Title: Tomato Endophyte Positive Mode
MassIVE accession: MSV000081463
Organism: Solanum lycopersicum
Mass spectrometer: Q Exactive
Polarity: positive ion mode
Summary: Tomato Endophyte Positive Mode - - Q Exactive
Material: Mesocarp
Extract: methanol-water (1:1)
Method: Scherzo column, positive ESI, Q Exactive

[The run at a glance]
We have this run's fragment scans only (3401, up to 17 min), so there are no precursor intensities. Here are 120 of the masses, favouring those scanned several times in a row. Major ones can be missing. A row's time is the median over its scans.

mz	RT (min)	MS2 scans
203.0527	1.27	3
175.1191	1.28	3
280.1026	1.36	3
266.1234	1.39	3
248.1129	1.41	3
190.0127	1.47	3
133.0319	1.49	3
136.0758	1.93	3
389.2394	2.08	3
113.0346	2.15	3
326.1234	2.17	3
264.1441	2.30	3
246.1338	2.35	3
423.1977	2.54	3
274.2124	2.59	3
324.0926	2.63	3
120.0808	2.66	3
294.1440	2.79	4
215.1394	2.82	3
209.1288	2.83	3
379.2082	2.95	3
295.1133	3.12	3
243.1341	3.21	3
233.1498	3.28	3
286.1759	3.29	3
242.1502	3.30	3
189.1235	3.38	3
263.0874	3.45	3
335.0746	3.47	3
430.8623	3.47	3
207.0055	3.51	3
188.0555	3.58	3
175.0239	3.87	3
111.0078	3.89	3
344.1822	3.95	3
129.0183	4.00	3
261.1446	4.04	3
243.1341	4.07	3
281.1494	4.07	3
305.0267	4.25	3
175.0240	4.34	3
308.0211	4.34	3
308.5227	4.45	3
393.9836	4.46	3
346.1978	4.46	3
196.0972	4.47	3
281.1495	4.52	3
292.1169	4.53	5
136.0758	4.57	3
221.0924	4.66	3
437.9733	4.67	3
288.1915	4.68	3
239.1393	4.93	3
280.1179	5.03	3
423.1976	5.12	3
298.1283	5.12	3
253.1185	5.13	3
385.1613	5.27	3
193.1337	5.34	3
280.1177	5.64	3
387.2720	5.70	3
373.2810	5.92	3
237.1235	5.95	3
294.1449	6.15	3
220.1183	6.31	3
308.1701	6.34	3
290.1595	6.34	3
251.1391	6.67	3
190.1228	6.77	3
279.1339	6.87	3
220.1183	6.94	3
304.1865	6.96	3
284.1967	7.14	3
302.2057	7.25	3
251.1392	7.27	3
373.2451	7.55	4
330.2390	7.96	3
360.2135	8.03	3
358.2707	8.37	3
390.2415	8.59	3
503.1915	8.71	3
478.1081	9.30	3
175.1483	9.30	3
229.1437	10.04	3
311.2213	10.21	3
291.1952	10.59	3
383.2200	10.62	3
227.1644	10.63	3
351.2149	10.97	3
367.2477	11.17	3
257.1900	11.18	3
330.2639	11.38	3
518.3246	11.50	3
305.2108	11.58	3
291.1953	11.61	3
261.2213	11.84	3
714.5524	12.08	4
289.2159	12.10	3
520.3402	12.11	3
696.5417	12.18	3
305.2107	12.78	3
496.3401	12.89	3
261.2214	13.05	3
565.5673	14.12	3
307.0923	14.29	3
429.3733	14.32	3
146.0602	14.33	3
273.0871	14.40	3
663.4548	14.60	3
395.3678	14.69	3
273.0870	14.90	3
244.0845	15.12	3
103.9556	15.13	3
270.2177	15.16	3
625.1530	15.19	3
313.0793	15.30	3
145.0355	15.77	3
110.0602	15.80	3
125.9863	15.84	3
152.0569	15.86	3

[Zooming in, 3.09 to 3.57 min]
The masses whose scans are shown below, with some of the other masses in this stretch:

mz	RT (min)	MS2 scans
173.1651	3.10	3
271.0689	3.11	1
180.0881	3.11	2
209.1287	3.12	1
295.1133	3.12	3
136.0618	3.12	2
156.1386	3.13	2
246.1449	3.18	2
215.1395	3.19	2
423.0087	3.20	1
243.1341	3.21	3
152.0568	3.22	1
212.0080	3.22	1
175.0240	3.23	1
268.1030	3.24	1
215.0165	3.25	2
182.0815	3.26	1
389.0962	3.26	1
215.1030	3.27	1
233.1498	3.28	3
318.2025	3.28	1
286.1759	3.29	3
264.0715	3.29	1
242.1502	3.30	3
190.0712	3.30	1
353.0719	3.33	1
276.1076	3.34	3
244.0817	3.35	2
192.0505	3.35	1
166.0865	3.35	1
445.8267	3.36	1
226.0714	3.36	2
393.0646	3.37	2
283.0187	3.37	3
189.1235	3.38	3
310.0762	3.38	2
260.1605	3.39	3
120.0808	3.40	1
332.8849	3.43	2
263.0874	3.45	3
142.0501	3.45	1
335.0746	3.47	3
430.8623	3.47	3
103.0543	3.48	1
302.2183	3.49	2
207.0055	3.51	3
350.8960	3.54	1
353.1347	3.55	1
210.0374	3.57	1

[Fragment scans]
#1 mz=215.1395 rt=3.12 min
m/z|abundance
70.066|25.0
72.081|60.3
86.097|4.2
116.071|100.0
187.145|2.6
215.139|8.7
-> Valylproline, C10H18N2O3, [M+H]+, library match (level 2). SMILES C1(C(=O)O)CCCN1C(=O)C(N)C(C)C

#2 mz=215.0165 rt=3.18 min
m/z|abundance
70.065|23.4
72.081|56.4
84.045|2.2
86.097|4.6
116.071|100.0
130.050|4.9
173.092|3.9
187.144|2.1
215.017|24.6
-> No annotation.

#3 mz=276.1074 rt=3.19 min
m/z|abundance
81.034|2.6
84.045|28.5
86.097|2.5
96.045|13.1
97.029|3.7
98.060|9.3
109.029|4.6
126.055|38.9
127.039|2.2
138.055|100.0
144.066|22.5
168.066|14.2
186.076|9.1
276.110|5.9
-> Precursor loses C5H8O4 to 144.066, C6H12O6 to 96.045. Assigned ions: 144.066 C6H10NO3+, 138.055 C7H8NO2+, 126.055 C6H8NO2+, 84.045 C4H6NO+. [M+H-H2O]+ of C11H19NO8; best candidate, uncertain: N-Acetylmuramic Acid, CC(=O)NC1C(O)OC(CO)C(O)C1OC(C)C(=O)O. Confidence 0.67. Likely class: Organooxygen compounds.
Candidates, with the chance of each:
N-Acetylmuramic Acid, CC(=O)NC1C(O)OC(CO)C(O)C1OC(C)C(=O)O as [M+H-H2O]+, p=67%
CC(O)=NC1C2OCC(O2)C(O)C1OC(C)C(=O)O as [M+H]+, p=13%
none of these, p=20%

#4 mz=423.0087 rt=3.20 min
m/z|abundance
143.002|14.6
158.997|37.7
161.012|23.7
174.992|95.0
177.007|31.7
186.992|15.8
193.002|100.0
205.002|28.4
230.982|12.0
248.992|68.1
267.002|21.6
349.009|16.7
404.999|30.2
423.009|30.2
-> Level 4: C10H17O14P2+.

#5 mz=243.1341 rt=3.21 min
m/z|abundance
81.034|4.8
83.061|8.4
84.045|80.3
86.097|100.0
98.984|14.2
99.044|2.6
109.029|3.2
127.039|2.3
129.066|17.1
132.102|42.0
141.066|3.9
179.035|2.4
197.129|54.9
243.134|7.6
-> Fragments: 197.129 C10H17N2O2+, 86.097 C5H12N+, 84.045 C4H6NO+. Ion formula C11H19N2O4+; adduct and structure open. Confidence 1.00. Likely class: Carboxylic acids and derivatives.

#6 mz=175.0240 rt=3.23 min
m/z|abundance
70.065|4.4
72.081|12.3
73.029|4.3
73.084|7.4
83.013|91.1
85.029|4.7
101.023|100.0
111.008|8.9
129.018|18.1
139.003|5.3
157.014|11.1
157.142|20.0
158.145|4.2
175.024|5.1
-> Peaks explained: 157.014 C6H5O5+, 129.018 C5H5O4+, 101.023 C4H5O3+, 83.013 C4H3O2+. Ion formula C6H7O6+; adduct and structure open. Confidence 1.00.

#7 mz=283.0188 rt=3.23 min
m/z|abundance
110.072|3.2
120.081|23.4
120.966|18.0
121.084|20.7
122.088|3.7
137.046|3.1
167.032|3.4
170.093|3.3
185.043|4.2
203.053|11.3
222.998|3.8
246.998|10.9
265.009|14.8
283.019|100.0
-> Precursor loses H2O to 265.009, 2 H2O to 246.998, HPO3 to 203.053, C6H10O5 to 120.966.

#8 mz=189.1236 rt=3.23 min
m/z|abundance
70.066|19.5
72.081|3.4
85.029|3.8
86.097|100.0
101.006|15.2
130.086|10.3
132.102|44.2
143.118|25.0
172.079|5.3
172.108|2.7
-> C8H17N2O3+; most likely C8H16N2O3 as [M+H]+. No structure assigned. Confidence 1.00. Likely class: Carboxylic acids and derivatives.
Candidates for C8H16N2O3 [M+H]+, with the chance of each:
Gly-Leu, CC(C)CC(NC(=O)CN)C(=O)O, p=13%
Gly-Ile, CCC(C)C(NC(=O)CN)C(=O)O, p=6%
none of these, p=81%

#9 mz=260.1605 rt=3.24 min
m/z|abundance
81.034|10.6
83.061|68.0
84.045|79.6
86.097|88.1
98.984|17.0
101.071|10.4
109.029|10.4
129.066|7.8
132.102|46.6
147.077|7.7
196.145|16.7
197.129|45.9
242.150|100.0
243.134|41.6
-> Assigned ions: 242.150 C11H20N3O3+, 197.129 C10H17N2O2+, 132.102 C6H14NO2+, 86.097 C5H12N+, 84.045 C4H6NO+, 83.061 C4H7N2+. C11H22N3O4+; most likely C11H21N3O4 as [M+H]+. No structure assigned. Confidence 0.97. Likely class: Carboxylic acids and derivatives.
Candidates for C11H21N3O4 [M+H]+, with the chance of each:
Gln-Ile, CCC(C)C(NC(=O)C(N)CCC(N)=O)C(=O)O, p=10%
Gln-Leu, CC(C)CC(NC(=O)C(N)CCC(N)=O)C(=O)O, p=6%
none of these, p=84%

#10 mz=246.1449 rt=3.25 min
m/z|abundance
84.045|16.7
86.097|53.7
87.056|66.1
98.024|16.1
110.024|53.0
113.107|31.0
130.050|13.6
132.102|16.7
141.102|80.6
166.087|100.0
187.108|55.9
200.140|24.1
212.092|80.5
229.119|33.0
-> C10H20N3O4+; most likely C10H19N3O4 as [M+H]+. No structure assigned. Confidence 0.98. Likely class: Carboxylic acids and derivatives.
Candidates for C10H19N3O4 [M+H]+, with the chance of each:
Asparaginyl-Isoleucine, CCC(C)C(NC(=O)C(N)CC(N)=O)C(=O)O, p=18%
Asn-Leu, CC(C)CC(NC(=O)C(N)CC(N)=O)C(=O)O, p=4%
none of these, p=78%

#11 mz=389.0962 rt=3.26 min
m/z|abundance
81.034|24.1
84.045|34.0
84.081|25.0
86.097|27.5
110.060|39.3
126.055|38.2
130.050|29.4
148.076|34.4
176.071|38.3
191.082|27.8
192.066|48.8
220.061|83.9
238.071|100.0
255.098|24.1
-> C11H22N2O11P+; most likely C11H21N2O11P as [M+H]+. No structure assigned. Confidence 0.92.
Candidates for C11H21N2O11P [M+H]+, with the chance of each:
NC(=O)CCC(NCC(=O)C(O)C(O)C(O)COP(=O)(O)O)C(=O)O (in silico), p=11%
NC(=O)CCC(N)C(=O)OCC(=O)C(O)C(O)C(O)COP(=O)(O)O, p=4%
none of these, p=85%

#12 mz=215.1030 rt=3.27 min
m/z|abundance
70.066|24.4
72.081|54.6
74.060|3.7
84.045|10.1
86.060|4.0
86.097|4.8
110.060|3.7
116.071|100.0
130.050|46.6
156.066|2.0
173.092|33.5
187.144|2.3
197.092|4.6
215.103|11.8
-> Assigned product ions: 116.071 C5H10NO2+, 72.081 C4H10N+. Ion formula C9H15N2O4+; adduct and structure open. Confidence 0.99. Likely class: Carboxylic acids and derivatives.

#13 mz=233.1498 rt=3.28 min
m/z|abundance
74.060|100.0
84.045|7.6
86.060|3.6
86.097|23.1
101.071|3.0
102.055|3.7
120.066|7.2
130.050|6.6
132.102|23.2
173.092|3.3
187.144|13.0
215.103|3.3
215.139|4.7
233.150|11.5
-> Precursor loses CH2O2 to 187.144. Fragment formulas: 187.144 C9H19N2O2+, 132.102 C6H14NO2+, 120.066 C4H10NO3+, 86.097 C5H12N+, 84.045 C4H6NO+, 74.060 C3H8NO+. C10H21N2O4+; most likely C10H20N2O4 as [M+H]+. No structure assigned. Confidence 0.96. Likely class: Carboxylic acids and derivatives.

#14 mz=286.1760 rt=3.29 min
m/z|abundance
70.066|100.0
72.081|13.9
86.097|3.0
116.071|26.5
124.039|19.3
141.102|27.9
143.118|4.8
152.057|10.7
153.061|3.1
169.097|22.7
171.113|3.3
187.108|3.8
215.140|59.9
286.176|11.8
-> [M+H]+ of C13H23N3O4; a weak lead is Ala-Pro-Val, CC(N)C(=O)N1CCCC1C(=O)NC(C(=O)O)C(C)C or something close to it. Confidence 0.64.

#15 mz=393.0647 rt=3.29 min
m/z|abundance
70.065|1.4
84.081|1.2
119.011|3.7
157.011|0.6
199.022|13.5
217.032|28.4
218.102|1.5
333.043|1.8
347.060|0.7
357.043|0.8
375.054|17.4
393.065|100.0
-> Precursor loses H2O to 375.054, C6H8O6 to 217.032. Assigned ions: 375.054 C12H16NaO12+, 333.043 C10H14NaO11+, 217.032 C6H10NaO7+, 199.022 C6H8NaO6+, 119.011 C5H4NaO2+. [M+Na]+ of C12H18O13; a weak lead is Digalacturonate, O=C(O)C1OC(OC2C(C(=O)O)OC(O)C(O)C2O)C(O)C(O)C1O or something close to it. Confidence 0.70.

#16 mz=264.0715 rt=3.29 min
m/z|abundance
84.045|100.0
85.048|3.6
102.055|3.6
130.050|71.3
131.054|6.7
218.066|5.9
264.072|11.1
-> Assigned ions: 218.066 C8H12NO6+, 130.050 C5H8NO3+, 84.045 C4H6NO+. C9H14NO8+; most likely C9H13NO8 as [M+H]+. No structure assigned. Confidence 1.00.

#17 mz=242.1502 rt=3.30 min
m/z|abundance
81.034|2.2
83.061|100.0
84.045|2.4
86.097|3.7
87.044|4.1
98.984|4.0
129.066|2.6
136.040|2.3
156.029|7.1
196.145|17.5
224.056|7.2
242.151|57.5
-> Precursor loses CH2O2 to 196.145. Assigned product ions: 196.145 C10H18N3O+, 87.044 C4H7O2+, 83.061 C4H7N2+. C11H20N3O3+; most likely C11H19N3O3 as [M+H]+. No structure assigned. Confidence 0.82. Likely class: Carboxylic acids and derivatives.
Candidates for C11H19N3O3 [M+H]+, with the chance of each:
CC(C)CC(NC(=O)C1CCC(N)=N1)C(=O)O (in silico), p=10%
CCC(C)C(NC(=O)C1CCC(N)=N1)C(=O)O (in silico), p=9%
none of these, p=81%

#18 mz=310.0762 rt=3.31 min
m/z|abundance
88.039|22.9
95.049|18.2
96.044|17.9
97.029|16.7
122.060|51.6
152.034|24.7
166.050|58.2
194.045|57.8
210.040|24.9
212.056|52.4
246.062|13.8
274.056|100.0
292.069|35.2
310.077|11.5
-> Assigned product ions: 274.056 C10H12NO8+, 194.045 C9H8NO4+, 166.050 C8H8NO3+. Tentative composition C10H16NO10+. Confidence 0.59.

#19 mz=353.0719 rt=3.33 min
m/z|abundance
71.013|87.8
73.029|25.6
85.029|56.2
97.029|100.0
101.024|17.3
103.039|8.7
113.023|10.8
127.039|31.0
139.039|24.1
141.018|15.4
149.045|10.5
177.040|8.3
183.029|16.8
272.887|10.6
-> Fragment formulas: 127.039 C6H7O3+, 97.029 C5H5O2+, 85.029 C4H5O2+, 71.013 C3H3O2+. Ion formula C12H17O12+; adduct and structure open. Confidence 1.00.

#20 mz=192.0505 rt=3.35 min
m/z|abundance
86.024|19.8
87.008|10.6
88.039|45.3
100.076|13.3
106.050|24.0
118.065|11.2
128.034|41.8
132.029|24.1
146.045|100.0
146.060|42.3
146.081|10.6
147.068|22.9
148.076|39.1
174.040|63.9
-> C6H10NO6+; most likely C6H9NO6 as [M+H]+. No structure assigned. Confidence 0.98. Likely class: Carboxylic acids and derivatives.
Candidates for C6H9NO6 [M+H]+, with the chance of each:
2-amino-3-(2-carboxyacetyl)oxypropanoic acid, NC(COC(=O)CC(=O)O)C(=O)O, p=15%
O=C(O)CC(=O)NC(CO)C(=O)O (in silico), p=7%
none of these, p=78%

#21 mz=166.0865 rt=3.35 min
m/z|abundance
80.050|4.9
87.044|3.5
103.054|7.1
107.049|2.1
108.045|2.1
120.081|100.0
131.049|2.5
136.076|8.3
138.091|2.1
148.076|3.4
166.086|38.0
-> Phenylalanine, C9H11NO2, [M+H]+, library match (level 2). SMILES NC(Cc1ccccc1)C(=O)O Regioisomers cannot be ruled out by MS2. Belongs to Organic acids and derivatives > Carboxylic acids and derivatives.

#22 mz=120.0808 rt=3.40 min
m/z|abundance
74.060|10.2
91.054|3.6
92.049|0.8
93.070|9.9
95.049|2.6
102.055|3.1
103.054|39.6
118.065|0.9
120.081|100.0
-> Assigned ions: 103.054 C8H7+, 93.070 C7H9+, 91.054 C7H7+. Ion formula C8H10N+; adduct and structure open. Confidence 1.00.

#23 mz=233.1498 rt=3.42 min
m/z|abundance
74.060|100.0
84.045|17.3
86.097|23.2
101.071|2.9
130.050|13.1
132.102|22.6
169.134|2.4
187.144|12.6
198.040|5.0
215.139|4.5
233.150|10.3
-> Precursor loses CH2O2 to 187.144. C10H21N2O4+; most likely C10H20N2O4 as [M+H]+. No structure assigned. Confidence 0.97. Likely class: Carboxylic acids and derivatives.

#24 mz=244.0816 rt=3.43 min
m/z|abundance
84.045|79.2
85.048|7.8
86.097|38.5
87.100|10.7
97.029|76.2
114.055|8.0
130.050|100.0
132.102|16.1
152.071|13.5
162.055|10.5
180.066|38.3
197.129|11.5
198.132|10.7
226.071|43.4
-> C10H14NO6+; most likely C10H13NO6 as [M+H]+. No structure assigned. Confidence 0.98. Likely class: Carboxylic acids and derivatives.

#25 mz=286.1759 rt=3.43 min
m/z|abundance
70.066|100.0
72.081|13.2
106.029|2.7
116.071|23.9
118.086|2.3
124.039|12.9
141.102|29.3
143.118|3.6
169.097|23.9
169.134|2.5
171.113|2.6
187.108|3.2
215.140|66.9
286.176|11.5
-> [M+H]+ of C13H23N3O4; a weak lead is Ala-Pro-Val, CC(N)C(=O)N1CCCC1C(=O)NC(C(=O)O)C(C)C or something close to it. Confidence 0.65. Likely class: Carboxylic acids and derivatives.

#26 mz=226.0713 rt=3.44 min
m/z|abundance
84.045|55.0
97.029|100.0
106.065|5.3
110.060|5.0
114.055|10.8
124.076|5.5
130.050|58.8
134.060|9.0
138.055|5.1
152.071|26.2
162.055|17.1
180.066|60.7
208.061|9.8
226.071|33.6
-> Elutes with scan 24, and the two masses fit one molecule, C10H13NO6, as [M+H]+ there and [M+H-H2O]+ here. So this ion is probably C10H12NO5+.

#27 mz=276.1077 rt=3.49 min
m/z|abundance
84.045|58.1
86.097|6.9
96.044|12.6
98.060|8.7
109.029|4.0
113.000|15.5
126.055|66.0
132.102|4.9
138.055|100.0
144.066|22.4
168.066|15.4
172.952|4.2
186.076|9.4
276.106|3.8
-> Precursor loses C5H8O4 to 144.066, C6H12O6 to 96.044. Fragments: 138.055 C7H8NO2+, 126.055 C6H8NO2+, 84.045 C4H6NO+. [M+H-H2O]+ of C11H19NO8; best candidate, uncertain: N-Acetylmuramic Acid, CC(=O)NC1C(O)OC(CO)C(O)C1OC(C)C(=O)O. Confidence 0.65. Likely class: Organooxygen compounds.
Candidates, with the chance of each:
N-Acetylmuramic Acid, CC(=O)NC1C(O)OC(CO)C(O)C1OC(C)C(=O)O as [M+H-H2O]+, p=65%
CC(O)=NC1C2OCC(O2)C(O)C1OC(C)C(=O)O as [M+H]+, p=13%
none of these, p=22%

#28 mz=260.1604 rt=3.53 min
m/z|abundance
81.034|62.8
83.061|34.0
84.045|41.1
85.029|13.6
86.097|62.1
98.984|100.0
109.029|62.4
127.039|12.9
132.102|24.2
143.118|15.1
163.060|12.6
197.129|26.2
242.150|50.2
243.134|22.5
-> Precursor loses NH3 to 243.134, H2O to 242.150. Assigned product ions: 242.150 C11H20N3O3+, 109.029 C6H5O2+, 86.097 C5H12N+, 81.034 C5H5O+. C11H22N3O4+; most likely C11H21N3O4 as [M+H]+. No structure assigned. Confidence 0.99.
Candidates for C11H21N3O4 [M+H]+, with the chance of each:
Gln-Leu, CC(C)CC(NC(=O)C(N)CCC(N)=O)C(=O)O, p=15%
none of these, p=85%

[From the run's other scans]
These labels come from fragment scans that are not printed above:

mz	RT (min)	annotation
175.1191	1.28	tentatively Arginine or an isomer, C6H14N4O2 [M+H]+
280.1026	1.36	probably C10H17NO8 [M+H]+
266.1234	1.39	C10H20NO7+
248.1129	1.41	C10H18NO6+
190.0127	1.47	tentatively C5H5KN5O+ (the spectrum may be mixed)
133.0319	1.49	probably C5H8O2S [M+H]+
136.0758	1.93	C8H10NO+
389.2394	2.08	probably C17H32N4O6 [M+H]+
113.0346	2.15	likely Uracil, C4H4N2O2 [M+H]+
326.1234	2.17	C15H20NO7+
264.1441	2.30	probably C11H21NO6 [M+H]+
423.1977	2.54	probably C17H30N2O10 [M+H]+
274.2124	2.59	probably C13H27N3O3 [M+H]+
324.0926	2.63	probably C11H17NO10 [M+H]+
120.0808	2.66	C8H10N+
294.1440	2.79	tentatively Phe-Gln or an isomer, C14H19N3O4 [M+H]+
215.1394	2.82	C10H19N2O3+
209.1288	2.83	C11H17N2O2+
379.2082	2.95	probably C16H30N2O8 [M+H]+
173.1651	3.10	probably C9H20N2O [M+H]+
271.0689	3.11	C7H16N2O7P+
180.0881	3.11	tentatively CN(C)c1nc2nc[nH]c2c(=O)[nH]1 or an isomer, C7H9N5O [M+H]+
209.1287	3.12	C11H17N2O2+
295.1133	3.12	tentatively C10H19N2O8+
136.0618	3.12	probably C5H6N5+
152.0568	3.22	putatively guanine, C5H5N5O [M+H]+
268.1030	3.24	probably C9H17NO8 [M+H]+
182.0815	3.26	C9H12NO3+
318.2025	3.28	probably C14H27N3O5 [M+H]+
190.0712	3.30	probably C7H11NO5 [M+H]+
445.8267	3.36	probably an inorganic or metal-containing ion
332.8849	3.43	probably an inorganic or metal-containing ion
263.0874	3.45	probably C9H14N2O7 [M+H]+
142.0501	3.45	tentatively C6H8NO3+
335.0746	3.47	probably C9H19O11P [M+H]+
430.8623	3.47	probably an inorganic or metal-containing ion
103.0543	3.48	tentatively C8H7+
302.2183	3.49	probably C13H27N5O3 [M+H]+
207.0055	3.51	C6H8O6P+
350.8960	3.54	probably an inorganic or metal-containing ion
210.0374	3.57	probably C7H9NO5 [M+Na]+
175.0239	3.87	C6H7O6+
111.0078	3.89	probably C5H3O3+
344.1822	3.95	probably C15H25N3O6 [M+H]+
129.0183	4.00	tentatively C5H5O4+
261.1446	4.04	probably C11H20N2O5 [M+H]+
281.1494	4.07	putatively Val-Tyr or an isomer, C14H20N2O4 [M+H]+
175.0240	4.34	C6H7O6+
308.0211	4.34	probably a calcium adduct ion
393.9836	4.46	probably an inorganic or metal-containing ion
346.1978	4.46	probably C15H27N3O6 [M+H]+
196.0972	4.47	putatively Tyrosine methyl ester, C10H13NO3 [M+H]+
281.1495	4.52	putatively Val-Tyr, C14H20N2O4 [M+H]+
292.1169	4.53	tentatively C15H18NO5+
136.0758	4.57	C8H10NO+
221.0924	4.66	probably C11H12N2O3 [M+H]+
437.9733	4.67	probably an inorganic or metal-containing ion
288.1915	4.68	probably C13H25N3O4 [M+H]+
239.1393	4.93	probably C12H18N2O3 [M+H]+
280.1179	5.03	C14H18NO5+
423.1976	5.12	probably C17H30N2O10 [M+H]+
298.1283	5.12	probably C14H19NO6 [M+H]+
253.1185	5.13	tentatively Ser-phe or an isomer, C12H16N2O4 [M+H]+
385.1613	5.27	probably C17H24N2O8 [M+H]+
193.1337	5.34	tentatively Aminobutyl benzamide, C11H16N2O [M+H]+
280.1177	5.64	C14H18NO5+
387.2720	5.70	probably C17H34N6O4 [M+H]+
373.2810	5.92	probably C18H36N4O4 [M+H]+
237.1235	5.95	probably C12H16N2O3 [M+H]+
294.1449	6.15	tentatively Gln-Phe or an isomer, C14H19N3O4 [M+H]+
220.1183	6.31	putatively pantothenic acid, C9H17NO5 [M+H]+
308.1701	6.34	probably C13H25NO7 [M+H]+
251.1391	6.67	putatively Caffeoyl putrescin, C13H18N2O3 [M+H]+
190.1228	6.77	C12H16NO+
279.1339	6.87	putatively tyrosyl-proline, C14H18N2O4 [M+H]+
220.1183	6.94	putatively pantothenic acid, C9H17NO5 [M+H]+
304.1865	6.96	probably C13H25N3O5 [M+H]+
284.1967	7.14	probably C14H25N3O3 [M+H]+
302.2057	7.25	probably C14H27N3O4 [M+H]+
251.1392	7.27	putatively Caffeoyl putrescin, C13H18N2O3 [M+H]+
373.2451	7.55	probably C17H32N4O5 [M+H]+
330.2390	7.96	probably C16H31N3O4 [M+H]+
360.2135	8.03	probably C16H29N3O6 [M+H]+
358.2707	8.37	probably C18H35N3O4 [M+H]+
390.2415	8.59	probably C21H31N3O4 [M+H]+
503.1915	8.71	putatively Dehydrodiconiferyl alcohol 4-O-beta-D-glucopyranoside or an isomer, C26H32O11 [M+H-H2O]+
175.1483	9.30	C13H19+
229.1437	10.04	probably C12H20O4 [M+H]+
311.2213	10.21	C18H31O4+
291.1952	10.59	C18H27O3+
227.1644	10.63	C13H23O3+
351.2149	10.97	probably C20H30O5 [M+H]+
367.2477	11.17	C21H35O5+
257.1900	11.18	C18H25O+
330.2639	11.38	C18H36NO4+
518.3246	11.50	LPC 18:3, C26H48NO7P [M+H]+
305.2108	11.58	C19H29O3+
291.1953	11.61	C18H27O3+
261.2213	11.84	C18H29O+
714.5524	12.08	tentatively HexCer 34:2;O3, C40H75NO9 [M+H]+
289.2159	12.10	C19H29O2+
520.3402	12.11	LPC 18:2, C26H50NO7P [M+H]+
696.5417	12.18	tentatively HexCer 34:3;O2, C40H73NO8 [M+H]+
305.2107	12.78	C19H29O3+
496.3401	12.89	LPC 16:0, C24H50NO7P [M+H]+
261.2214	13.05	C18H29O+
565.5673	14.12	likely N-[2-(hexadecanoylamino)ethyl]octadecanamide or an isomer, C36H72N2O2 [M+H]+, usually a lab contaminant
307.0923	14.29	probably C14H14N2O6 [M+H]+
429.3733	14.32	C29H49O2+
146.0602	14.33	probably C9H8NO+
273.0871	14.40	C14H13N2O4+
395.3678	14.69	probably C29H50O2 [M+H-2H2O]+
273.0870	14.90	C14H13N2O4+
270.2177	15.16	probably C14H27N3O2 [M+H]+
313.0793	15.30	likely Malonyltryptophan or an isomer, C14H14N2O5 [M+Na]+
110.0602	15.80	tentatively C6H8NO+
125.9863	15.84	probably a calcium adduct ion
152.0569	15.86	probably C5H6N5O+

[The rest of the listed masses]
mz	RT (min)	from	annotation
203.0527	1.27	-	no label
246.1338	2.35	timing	probably [M+H-H2O]+ of the molecule that gives 264.1441 (C11H21NO6)
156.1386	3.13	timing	probably [M+H-NH3]+ of the molecule that gives 173.1651 (C9H20N2O)
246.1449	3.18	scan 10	probably C10H19N3O4 [M+H]+
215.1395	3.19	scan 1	putatively Valylproline, C10H18N2O3 [M+H]+
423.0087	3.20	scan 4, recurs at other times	C10H17O14P2+ (perhaps background, or a peak's tail)
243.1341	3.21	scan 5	C11H19N2O4+
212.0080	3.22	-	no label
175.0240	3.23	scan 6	C6H7O6+
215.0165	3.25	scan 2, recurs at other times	no label (perhaps background, or a peak's tail)
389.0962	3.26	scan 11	probably C11H21N2O11P [M+H]+
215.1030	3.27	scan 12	C9H15N2O4+
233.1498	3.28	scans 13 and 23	probably C10H20N2O4 [M+H]+
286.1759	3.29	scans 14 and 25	tentatively Ala-Pro-Val or an isomer, C13H23N3O4 [M+H]+
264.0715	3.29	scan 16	probably C9H13NO8 [M+H]+
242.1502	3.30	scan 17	probably C11H19N3O3 [M+H]+
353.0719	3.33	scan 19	C12H17O12+
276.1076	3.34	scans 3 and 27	tentatively N-Acetylmuramic Acid, C11H19NO8 [M+H-H2O]+
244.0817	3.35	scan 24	probably C10H13NO6 [M+H]+
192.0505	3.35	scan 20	probably C6H9NO6 [M+H]+
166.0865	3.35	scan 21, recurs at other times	putatively Phenylalanine, C9H11NO2 [M+H]+ (perhaps background, or a peak's tail)
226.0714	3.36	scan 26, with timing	probably [M+H-H2O]+ of the molecule that gives 244.0817 (C10H13NO6)
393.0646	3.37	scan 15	tentatively Digalacturonate or an isomer, C12H18O13 [M+Na]+
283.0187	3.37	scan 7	no label
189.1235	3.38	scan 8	probably C8H16N2O3 [M+H]+
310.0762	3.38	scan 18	tentatively C10H16NO10+
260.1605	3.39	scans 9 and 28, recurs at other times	probably C11H21N3O4 [M+H]+ (perhaps background, or a peak's tail)
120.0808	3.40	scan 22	C8H10N+
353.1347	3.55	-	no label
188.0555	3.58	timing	probably [M+H]+ of the molecule that gives 210.0374 (C7H9NO5)
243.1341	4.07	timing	probably [M+H-H2O]+ of the molecule that gives 261.1446 (C11H20N2O5)
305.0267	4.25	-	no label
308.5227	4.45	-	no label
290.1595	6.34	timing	probably [M+H-H2O]+ of the molecule that gives 308.1701 (C13H25NO7)
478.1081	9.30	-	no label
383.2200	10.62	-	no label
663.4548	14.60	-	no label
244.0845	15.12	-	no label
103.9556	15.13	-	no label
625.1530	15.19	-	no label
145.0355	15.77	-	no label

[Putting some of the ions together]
- At 2.30 min, 2 masses probably come from one molecule, C11H21NO6: 264.1441 [M+H]+ and 246.1338 [M+H-H2O]+.
- At 3.10 min, 2 masses probably come from one molecule, C9H20N2O: 173.1651 [M+H]+ and 156.1386 [M+H-NH3]+.
- At 3.35 min, 2 masses probably come from one molecule, C10H13NO6: 244.0817 [M+H]+ and 226.0714 [M+H-H2O]+.
- At 3.57 min, 2 masses probably come from one molecule, C7H9NO5: 210.0374 [M+Na]+ and 188.0555 [M+H]+.
- At 4.04 min, 2 masses probably come from one molecule, C11H20N2O5: 261.1446 [M+H]+ and 243.1341 [M+H-H2O]+.
- At 6.34 min, 2 masses probably come from one molecule, C13H25NO7: 308.1701 [M+H]+ and 290.1595 [M+H-H2O]+.